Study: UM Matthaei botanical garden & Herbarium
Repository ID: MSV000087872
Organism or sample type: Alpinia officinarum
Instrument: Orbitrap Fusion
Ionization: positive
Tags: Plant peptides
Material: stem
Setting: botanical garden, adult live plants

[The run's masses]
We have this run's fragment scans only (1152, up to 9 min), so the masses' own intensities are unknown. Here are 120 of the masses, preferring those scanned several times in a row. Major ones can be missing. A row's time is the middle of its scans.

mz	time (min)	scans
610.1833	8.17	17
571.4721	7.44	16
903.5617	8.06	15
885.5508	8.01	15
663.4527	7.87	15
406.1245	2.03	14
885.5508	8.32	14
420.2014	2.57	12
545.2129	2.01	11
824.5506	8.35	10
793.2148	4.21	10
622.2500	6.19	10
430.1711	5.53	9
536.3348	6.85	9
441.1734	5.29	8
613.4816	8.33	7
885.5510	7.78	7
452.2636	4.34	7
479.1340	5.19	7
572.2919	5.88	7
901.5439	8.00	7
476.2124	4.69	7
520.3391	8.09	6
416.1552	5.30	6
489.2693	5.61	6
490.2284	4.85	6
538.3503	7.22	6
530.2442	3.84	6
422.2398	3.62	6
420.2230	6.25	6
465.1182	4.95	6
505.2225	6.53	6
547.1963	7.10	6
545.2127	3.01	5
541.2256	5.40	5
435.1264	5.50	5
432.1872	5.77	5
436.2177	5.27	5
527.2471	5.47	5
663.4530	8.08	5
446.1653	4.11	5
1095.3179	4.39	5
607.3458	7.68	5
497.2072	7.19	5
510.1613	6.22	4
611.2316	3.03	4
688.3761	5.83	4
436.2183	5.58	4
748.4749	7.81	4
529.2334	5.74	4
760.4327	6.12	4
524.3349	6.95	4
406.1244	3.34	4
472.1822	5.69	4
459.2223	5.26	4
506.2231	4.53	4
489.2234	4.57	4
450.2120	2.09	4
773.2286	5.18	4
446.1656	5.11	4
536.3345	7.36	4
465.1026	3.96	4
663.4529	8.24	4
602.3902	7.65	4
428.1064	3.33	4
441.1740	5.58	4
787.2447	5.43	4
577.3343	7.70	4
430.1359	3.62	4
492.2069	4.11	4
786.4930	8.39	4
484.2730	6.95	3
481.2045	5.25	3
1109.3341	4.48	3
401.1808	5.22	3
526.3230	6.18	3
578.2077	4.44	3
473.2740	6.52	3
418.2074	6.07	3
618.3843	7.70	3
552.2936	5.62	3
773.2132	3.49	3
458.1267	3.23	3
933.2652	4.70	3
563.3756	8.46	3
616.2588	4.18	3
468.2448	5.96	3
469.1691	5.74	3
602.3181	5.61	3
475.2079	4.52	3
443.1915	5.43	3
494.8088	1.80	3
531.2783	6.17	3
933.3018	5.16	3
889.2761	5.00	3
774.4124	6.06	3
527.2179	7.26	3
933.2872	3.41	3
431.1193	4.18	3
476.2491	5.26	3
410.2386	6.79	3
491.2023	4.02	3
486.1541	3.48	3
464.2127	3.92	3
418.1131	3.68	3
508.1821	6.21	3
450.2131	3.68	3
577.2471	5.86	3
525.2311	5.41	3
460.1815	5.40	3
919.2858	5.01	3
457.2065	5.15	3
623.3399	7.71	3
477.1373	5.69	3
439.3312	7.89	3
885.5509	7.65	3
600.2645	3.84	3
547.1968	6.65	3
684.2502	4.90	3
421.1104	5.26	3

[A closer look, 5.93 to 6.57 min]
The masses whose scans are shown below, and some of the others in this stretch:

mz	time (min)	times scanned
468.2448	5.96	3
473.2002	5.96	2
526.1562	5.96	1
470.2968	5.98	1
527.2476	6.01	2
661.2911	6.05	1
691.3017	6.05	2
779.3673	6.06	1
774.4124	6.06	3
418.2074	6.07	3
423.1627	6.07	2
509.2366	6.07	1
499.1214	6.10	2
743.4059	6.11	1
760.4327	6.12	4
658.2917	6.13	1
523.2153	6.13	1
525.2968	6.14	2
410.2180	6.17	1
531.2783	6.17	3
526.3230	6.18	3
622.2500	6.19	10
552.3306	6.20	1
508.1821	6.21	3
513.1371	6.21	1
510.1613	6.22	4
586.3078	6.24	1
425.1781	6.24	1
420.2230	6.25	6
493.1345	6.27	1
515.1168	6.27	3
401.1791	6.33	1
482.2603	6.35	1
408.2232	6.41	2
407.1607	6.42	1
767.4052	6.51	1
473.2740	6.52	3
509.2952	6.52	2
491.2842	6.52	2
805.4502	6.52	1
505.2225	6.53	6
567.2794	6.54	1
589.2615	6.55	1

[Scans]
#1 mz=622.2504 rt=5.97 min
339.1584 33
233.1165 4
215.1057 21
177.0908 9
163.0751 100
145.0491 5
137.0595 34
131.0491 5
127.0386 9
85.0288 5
Peaks explained: 163.0751 C10H11O2+, 137.0595 C8H9O2+. C30H40NO13+; most likely C30H36O13 as [M+NH4]+. No structure assigned.

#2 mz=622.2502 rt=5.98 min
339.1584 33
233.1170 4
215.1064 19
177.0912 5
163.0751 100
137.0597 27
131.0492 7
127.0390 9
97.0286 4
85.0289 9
Assigned ions: 339.1584 C21H23O4+, 163.0751 C10H11O2+, 137.0597 C8H9O2+. C30H40NO13+; most likely C30H36O13 as [M+NH4]+. No structure assigned.

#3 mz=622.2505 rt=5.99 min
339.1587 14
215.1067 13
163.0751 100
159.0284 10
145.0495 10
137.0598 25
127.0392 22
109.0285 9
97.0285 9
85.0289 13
Assigned product ions: 163.0751 C10H11O2+, 137.0598 C8H9O2+, 127.0392 C6H7O3+. C30H40NO13+; most likely C30H36O13 as [M+NH4]+. No structure assigned.

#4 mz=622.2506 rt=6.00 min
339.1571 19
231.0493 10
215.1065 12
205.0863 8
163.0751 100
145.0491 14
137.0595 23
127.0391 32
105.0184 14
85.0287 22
C30H40NO13+; most likely C30H36O13 as [M+NH4]+. No structure assigned.

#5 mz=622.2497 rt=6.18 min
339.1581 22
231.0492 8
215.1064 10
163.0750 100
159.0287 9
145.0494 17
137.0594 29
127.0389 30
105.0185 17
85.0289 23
Assigned ions: 163.0750 C10H11O2+, 137.0594 C8H9O2+, 127.0389 C6H7O3+, 85.0289 C4H5O2+. C30H40NO13+; most likely C30H36O13 as [M+NH4]+. No structure assigned.

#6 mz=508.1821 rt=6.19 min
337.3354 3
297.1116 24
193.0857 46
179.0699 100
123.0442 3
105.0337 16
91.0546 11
C24H30NO11+; most likely C24H26O11 as [M+NH4]+. No structure assigned. A better scan would help confirm this.

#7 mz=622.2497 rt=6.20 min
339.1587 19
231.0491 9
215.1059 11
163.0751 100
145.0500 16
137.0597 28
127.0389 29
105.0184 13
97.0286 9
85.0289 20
C30H40NO13+; most likely C30H36O13 as [M+NH4]+. No structure assigned.

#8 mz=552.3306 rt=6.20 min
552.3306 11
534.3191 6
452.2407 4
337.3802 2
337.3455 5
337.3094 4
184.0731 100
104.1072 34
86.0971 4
Fragments: 534.3191 C26H49NO8P+, 337.3455 C23H45O+, 184.0731 C5H15NO4P+, 104.1072 C5H14NO+. A weak lead: LPC 18:2;O2, C26H50NO9P, [M+H]+.

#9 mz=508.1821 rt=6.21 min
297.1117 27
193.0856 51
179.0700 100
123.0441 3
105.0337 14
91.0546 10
C24H30NO11+; most likely C24H26O11 as [M+NH4]+. No structure assigned. A better scan would help confirm this.

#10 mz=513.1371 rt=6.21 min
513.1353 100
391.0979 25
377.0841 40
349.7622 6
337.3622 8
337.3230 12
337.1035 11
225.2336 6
Appears at about the same time as scan 6, and together they fit one molecule, C24H26O11, as [M+NH4]+ there and [M+Na]+ here. So this ion is probably C24H26NaO11+.

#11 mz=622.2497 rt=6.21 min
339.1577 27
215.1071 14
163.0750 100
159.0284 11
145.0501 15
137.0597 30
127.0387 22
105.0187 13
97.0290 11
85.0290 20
Fragments: 339.1577 C21H23O4+, 163.0750 C10H11O2+, 145.0501 C6H9O4+, 137.0597 C8H9O2+, 127.0387 C6H7O3+, 85.0290 C4H5O2+. C30H40NO13+; most likely C30H36O13 as [M+NH4]+. No structure assigned.

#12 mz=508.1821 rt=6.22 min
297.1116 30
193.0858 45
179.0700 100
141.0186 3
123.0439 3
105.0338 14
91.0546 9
Best ion formula, uncertain: C24H30NO11+. A better scan would help confirm this.

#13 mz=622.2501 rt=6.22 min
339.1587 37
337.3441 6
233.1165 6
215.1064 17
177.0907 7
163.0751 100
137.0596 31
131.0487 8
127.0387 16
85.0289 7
Assigned product ions: 339.1587 C21H23O4+, 163.0751 C10H11O2+, 137.0596 C8H9O2+. C30H40NO13+; most likely C30H36O13 as [M+NH4]+. No structure assigned.

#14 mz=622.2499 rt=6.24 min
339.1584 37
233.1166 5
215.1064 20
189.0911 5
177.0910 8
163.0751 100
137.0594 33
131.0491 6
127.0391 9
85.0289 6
Fragment formulas: 339.1584 C21H23O4+, 163.0751 C10H11O2+. C30H40NO13+; most likely C30H36O13 as [M+NH4]+. No structure assigned.

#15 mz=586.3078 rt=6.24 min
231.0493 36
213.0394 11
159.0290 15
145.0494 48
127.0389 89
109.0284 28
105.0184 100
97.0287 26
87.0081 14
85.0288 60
C25H48NO14+; most likely C25H44O14 as [M+NH4]+. No structure assigned.

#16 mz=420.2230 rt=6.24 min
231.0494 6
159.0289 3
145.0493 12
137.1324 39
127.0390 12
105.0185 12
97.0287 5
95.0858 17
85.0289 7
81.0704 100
Assigned product ions: 137.1324 C10H17+, 95.0858 C7H11+, 81.0704 C6H9+. C19H34NO9+; most likely C19H30O9 as [M+NH4]+. No structure assigned.
Possible structures for C19H30O9 [M+NH4]+ (probability):
C=CC(C)(CCC=C(C)C)OC1OC(COC(=O)CC(=O)O)C(O)C(O)C1O, p=44%
CC(C)=CCCC(C)=CCOC1OC(COC(=O)CC(=O)O)C(O)C(O)C1O, p=33%
something else, p=23%

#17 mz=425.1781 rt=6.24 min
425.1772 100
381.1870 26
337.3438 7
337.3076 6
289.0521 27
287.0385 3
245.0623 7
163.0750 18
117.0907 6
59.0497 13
Appears at about the same time as scan 16, and the two masses fit one molecule, C19H30O9, as [M+NH4]+ there and [M+Na]+ here. That would make the ion C19H30NaO9+.
Possible structures for C19H30O9 [M+Na]+ (probability):
C=CC(C)(CCC=C(C)C)OC1OC(COC(=O)CC(=O)O)C(O)C(O)C1O, p=40%
CC(C)=CCCC(C)=CCOC1OC(COC(=O)CC(=O)O)C(O)C(O)C1O, p=19%
something else, p=41%

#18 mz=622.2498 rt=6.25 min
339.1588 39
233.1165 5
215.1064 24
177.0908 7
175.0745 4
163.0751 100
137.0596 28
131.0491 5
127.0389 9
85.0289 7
C30H40NO13+; most likely C30H36O13 as [M+NH4]+. No structure assigned.

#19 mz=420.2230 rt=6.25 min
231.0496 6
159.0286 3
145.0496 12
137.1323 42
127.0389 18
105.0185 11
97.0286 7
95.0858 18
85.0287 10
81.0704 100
Assigned product ions: 137.1323 C10H17+, 95.0858 C7H11+, 81.0704 C6H9+. C19H34NO9+; most likely C19H30O9 as [M+NH4]+. No structure assigned.
Possible structures for C19H30O9 [M+NH4]+ (probability):
C=CC(C)(CCC=C(C)C)OC1OC(COC(=O)CC(=O)O)C(O)C(O)C1O, p=44%
CC(C)=CCCC(C)=CCOC1OC(COC(=O)CC(=O)O)C(O)C(O)C1O, p=33%
something else, p=23%

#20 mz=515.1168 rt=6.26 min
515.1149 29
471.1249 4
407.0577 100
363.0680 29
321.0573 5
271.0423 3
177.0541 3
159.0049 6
Fragments: 407.0577 C16H16NaO11+, 363.0680 C15H16NaO9+. C23H24NaO12+; most likely C23H24O12 as [M+Na]+. No structure assigned.

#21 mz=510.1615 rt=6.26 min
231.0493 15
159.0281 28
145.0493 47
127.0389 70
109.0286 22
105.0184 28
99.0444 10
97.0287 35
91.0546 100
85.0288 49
Comes out with scan 20, and together they fit one molecule, C23H24O12, as [M+Na]+ there and [M+NH4]+ here. That would make the ion C23H28NO12+.

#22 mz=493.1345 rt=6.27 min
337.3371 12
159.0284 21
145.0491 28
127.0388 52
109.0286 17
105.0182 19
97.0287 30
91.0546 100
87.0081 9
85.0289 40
Comes out with scan 20, and together they fit one molecule, C23H24O12, as [M+Na]+ there and [M+H]+ here. So this ion is probably C23H25O12+.

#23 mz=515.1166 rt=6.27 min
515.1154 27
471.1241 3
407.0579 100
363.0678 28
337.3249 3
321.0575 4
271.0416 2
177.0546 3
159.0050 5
Peaks explained: 407.0579 C16H16NaO11+, 363.0678 C15H16NaO9+. C23H24NaO12+; most likely C23H24O12 as [M+Na]+. No structure assigned.

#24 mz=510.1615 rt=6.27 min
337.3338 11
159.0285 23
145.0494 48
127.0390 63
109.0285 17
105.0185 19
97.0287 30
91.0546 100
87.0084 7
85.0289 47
Appears at about the same time as scan 20, and the two masses fit one molecule, C23H24O12, as [M+Na]+ there and [M+NH4]+ here. So this ion is probably C23H28NO12+.

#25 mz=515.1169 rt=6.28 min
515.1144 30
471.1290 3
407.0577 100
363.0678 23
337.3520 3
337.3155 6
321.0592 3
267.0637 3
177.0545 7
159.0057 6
C23H24NaO12+; most likely C23H24O12 as [M+Na]+. No structure assigned.

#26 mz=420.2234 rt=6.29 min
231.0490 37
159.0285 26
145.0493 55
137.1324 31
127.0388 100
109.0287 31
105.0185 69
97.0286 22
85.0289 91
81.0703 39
Fragments: 145.0493 C6H9O4+, 127.0388 C6H7O3+, 105.0185 C3H5O4+, 85.0289 C4H5O2+. C19H34NO9+; most likely C19H30O9 as [M+NH4]+. No structure assigned.
Possible structures for C19H30O9 [M+NH4]+ (probability):
CC(C)=CCCC(C)=CCOC1OC(COC(=O)CC(=O)O)C(O)C(O)C1O, p=19%
C=CC(C)(CCC=C(C)C)OC1OC(COC(=O)CC(=O)O)C(O)C(O)C1O, p=16%
something else, p=65%

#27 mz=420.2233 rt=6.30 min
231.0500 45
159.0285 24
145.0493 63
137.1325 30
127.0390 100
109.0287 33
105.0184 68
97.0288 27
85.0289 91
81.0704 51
Fragment formulas: 127.0390 C6H7O3+, 105.0184 C3H5O4+, 85.0289 C4H5O2+. C19H34NO9+; most likely C19H30O9 as [M+NH4]+. No structure assigned.
Possible structures for C19H30O9 [M+NH4]+ (probability):
CC(C)=CCCC(C)=CCOC1OC(COC(=O)CC(=O)O)C(O)C(O)C1O, p=19%
C=CC(C)(CCC=C(C)C)OC1OC(COC(=O)CC(=O)O)C(O)C(O)C1O, p=16%
something else, p=65%

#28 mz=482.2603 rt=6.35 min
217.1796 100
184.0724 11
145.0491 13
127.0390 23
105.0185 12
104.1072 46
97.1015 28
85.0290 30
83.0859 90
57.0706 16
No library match. Formula candidates: C21H40NO11+, score 0.16. By mass alone: 127.0390 C6H7O3+, 104.1072 C5H14NO+, 97.1015 C7H13+, 85.0290 C4H5O2+, 83.0859 C6H11+. Often a marker: 104.1072 (choline); isomers are possible.

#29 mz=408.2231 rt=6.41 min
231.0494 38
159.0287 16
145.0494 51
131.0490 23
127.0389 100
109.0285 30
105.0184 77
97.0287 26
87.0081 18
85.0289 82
Assigned product ions: 145.0494 C6H9O4+, 127.0389 C6H7O3+, 109.0285 C6H5O2+, 105.0184 C3H5O4+, 97.0287 C5H5O2+, 85.0289 C4H5O2+. C18H34NO9+; most likely C18H30O9 as [M+NH4]+. No structure assigned.

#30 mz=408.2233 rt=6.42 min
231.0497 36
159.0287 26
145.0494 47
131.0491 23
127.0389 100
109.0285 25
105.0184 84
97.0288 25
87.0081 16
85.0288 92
Assigned ions: 127.0389 C6H7O3+, 85.0288 C4H5O2+. C18H34NO9+; most likely C18H30O9 as [M+NH4]+. No structure assigned.

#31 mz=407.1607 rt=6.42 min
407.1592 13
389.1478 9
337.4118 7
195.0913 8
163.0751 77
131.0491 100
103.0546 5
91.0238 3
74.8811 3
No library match. Formula candidates: C23H23N2O5+, score 0.30.

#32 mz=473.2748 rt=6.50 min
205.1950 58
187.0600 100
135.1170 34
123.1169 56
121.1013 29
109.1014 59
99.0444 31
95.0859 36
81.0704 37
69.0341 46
Peaks explained: 205.1950 C15H25+, 187.0600 C8H11O5+, 109.1014 C8H13+. Best ion formula, uncertain: C24H41O9+.

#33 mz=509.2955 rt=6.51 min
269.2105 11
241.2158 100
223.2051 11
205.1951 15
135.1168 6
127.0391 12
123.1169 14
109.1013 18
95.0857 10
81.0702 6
Fragment formulas: 241.2158 C15H29O2+, 109.1013 C8H13+. C24H45O11+; most likely C24H44O11 as [M+H]+. No structure assigned. Likely class: Saccharolipids.
Possible structures for C24H44O11 [M+H]+ (probability):
Ustilagic acid C, CC(=O)OCC1OC(OCC(O)CCCCCCCCCCCCC(O)C(=O)O)C(O)C(O)C1O, p=11%
something else, p=89%

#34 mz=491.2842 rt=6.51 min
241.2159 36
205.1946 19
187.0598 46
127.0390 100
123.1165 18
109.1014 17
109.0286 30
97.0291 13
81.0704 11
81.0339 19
Comes out with scan 33, and together they fit one molecule, C24H44O11, as [M+H]+ there and [M+H-H2O]+ here. The ion is then C24H43O10+.

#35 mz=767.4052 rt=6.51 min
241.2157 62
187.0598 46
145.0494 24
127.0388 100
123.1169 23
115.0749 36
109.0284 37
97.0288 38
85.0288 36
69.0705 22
Assigned ions: 241.2157 C15H29O2+, 187.0598 C8H11O5+, 127.0388 C6H7O3+, 115.0749 C6H11O2+, 109.0284 C6H5O2+, 97.0288 C5H5O2+. Best ion formula, uncertain: C36H63O17+.

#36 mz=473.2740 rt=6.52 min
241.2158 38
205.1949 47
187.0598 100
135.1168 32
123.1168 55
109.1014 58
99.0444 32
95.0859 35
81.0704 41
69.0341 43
Elutes with scan 33, and the two masses fit one molecule, C24H44O11, as [M+H]+ there and [M+H-2H2O]+ here. The ion is then C24H41O9+.

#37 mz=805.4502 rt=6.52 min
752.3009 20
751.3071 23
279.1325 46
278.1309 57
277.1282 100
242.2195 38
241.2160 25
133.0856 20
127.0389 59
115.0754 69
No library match. No formula scored well. By mass alone: 133.0856 C6H13O3+, 127.0389 C6H7O3+, 115.0754 C6H11O2+. Often a marker: 133.0856 (polyethylene glycol unit); isomers are possible.

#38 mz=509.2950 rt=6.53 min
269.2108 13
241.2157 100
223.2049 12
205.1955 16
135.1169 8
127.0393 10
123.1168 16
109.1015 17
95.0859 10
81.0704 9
Fragments: 241.2157 C15H29O2+, 205.1955 C15H25+, 123.1168 C9H15+, 109.1015 C8H13+. C24H45O11+; most likely C24H44O11 as [M+H]+. No structure assigned. Likely class: Saccharolipids.
Possible structures for C24H44O11 [M+H]+ (probability):
Ustilagic acid C, CC(=O)OCC1OC(OCC(O)CCCCCCCCCCCCC(O)C(=O)O)C(O)C(O)C1O, p=11%
something else, p=89%

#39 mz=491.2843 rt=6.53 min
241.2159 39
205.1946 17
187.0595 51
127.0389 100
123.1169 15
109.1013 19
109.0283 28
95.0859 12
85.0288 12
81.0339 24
Appears at about the same time as scan 33, and together they fit one molecule, C24H44O11, as [M+H]+ there and [M+H-H2O]+ here. That would make the ion C24H43O10+.

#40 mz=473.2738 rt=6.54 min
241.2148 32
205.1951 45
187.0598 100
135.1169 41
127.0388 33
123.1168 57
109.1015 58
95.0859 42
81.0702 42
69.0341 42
Appears at about the same time as scan 33, and together they fit one molecule, C24H44O11, as [M+H]+ there and [M+H-2H2O]+ here. So this ion is probably C24H41O9+.

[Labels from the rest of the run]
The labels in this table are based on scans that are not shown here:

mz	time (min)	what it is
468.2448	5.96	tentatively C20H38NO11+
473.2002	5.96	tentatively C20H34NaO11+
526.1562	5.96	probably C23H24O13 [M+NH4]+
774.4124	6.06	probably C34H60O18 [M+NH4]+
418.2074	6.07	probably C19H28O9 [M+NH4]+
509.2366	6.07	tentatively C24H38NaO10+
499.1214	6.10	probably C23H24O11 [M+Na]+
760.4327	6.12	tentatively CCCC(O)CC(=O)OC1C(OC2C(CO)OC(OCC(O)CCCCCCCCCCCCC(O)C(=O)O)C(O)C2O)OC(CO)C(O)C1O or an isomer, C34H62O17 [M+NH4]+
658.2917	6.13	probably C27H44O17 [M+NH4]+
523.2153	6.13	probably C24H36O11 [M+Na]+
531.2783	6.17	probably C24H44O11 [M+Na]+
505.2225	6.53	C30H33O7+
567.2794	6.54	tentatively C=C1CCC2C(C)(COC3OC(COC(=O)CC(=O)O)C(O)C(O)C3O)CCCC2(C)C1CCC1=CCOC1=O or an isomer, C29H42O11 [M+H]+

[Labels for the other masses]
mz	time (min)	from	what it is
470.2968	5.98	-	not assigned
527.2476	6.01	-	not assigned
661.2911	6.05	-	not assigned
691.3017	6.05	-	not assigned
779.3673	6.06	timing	probably [M+Na]+ of the molecule that gives 774.4124 (C34H60O18)
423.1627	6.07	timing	probably [M+Na]+ of the molecule that gives 418.2074 (C19H28O9)
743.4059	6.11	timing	probably [M+H]+ of the molecule that gives 760.4327 (C34H62O17)
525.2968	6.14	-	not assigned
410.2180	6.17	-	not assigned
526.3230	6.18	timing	probably [M+NH4]+ of the molecule that gives 531.2783 (C24H44O11)
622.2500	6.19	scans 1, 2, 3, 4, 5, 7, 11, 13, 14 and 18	probably C30H36O13 [M+NH4]+
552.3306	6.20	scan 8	tentatively LPC 18:2;O2, C26H50NO9P [M+H]+
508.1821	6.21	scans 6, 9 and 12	probably C24H26O11 [M+NH4]+
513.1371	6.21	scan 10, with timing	probably [M+Na]+ of the molecule that gives 508.1821 (C24H26O11)
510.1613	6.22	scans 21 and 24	probably C23H24O12 [M+NH4]+
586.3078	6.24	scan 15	probably C25H44O14 [M+NH4]+
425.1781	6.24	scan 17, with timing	probably [M+Na]+ of the molecule that gives 420.2230 (C19H30O9)
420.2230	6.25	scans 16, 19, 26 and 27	probably C19H30O9 [M+NH4]+
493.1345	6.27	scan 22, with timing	probably [M+H]+ of the molecule that gives 510.1613 (C23H24O12)
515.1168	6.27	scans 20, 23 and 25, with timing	probably [M+Na]+ of the molecule that gives 510.1613 (C23H24O12)
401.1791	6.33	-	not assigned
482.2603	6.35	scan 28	not assigned
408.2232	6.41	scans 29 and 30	probably C18H30O9 [M+NH4]+
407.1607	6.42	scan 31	not assigned
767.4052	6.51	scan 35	tentatively C36H63O17+
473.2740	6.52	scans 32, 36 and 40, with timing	probably [M+H-2H2O]+ of the molecule that gives 509.2952 (C24H44O11)
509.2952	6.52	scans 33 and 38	probably C24H44O11 [M+H]+
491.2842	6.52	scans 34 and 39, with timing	probably [M+H-H2O]+ of the molecule that gives 509.2952 (C24H44O11)
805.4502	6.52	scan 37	not assigned
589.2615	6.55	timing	probably [M+Na]+ of the molecule that gives 567.2794 (C29H42O11)

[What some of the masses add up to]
- At 6.06 min, 2 masses probably come from one molecule, C34H60O18: 774.4124 [M+NH4]+ and 779.3673 [M+Na]+.
- At 6.07 min, 2 masses probably come from one molecule, C19H28O9: 418.2074 [M+NH4]+ and 423.1627 [M+Na]+.
- At 6.12 min, 2 masses probably come from one molecule, tentatively CCCC(O)CC(=O)OC1C(OC2C(CO)OC(OCC(O)CCCCCCCCCCCCC(O)C(=O)O)C(O)C2O)OC(CO)C(O)C1O or an isomer (C34H62O17): 760.4327 [M+NH4]+ and 743.4059 [M+H]+.
- At 6.17 min, 2 masses probably come from one molecule, C24H44O11: 531.2783 [M+Na]+ and 526.3230 [M+NH4]+.
- At 6.21 min, 2 masses probably come from one molecule, C24H26O11: 508.1821 [M+NH4]+ and 513.1371 [M+Na]+.
- At 6.22 min, 3 masses probably come from one molecule, C23H24O12: 510.1613 [M+NH4]+, 493.1345 [M+H]+ and 515.1168 [M+Na]+.
- At 6.25 min, 2 masses probably come from one molecule, C19H30O9: 420.2230 [M+NH4]+ and 425.1781 [M+Na]+.
- At 6.52 min, 3 masses probably come from one molecule, C24H44O11: 509.2952 [M+H]+, 491.2842 [M+H-H2O]+ and 473.2740 [M+H-2H2O]+.
- At 6.54 min, 2 masses probably come from one molecule, tentatively C=C1CCC2C(C)(COC3OC(COC(=O)CC(=O)O)C(O)C(O)C3O)CCCC2(C)C1CCC1=CCOC1=O or an isomer (C29H42O11): 567.2794 [M+H]+ and 589.2615 [M+Na]+.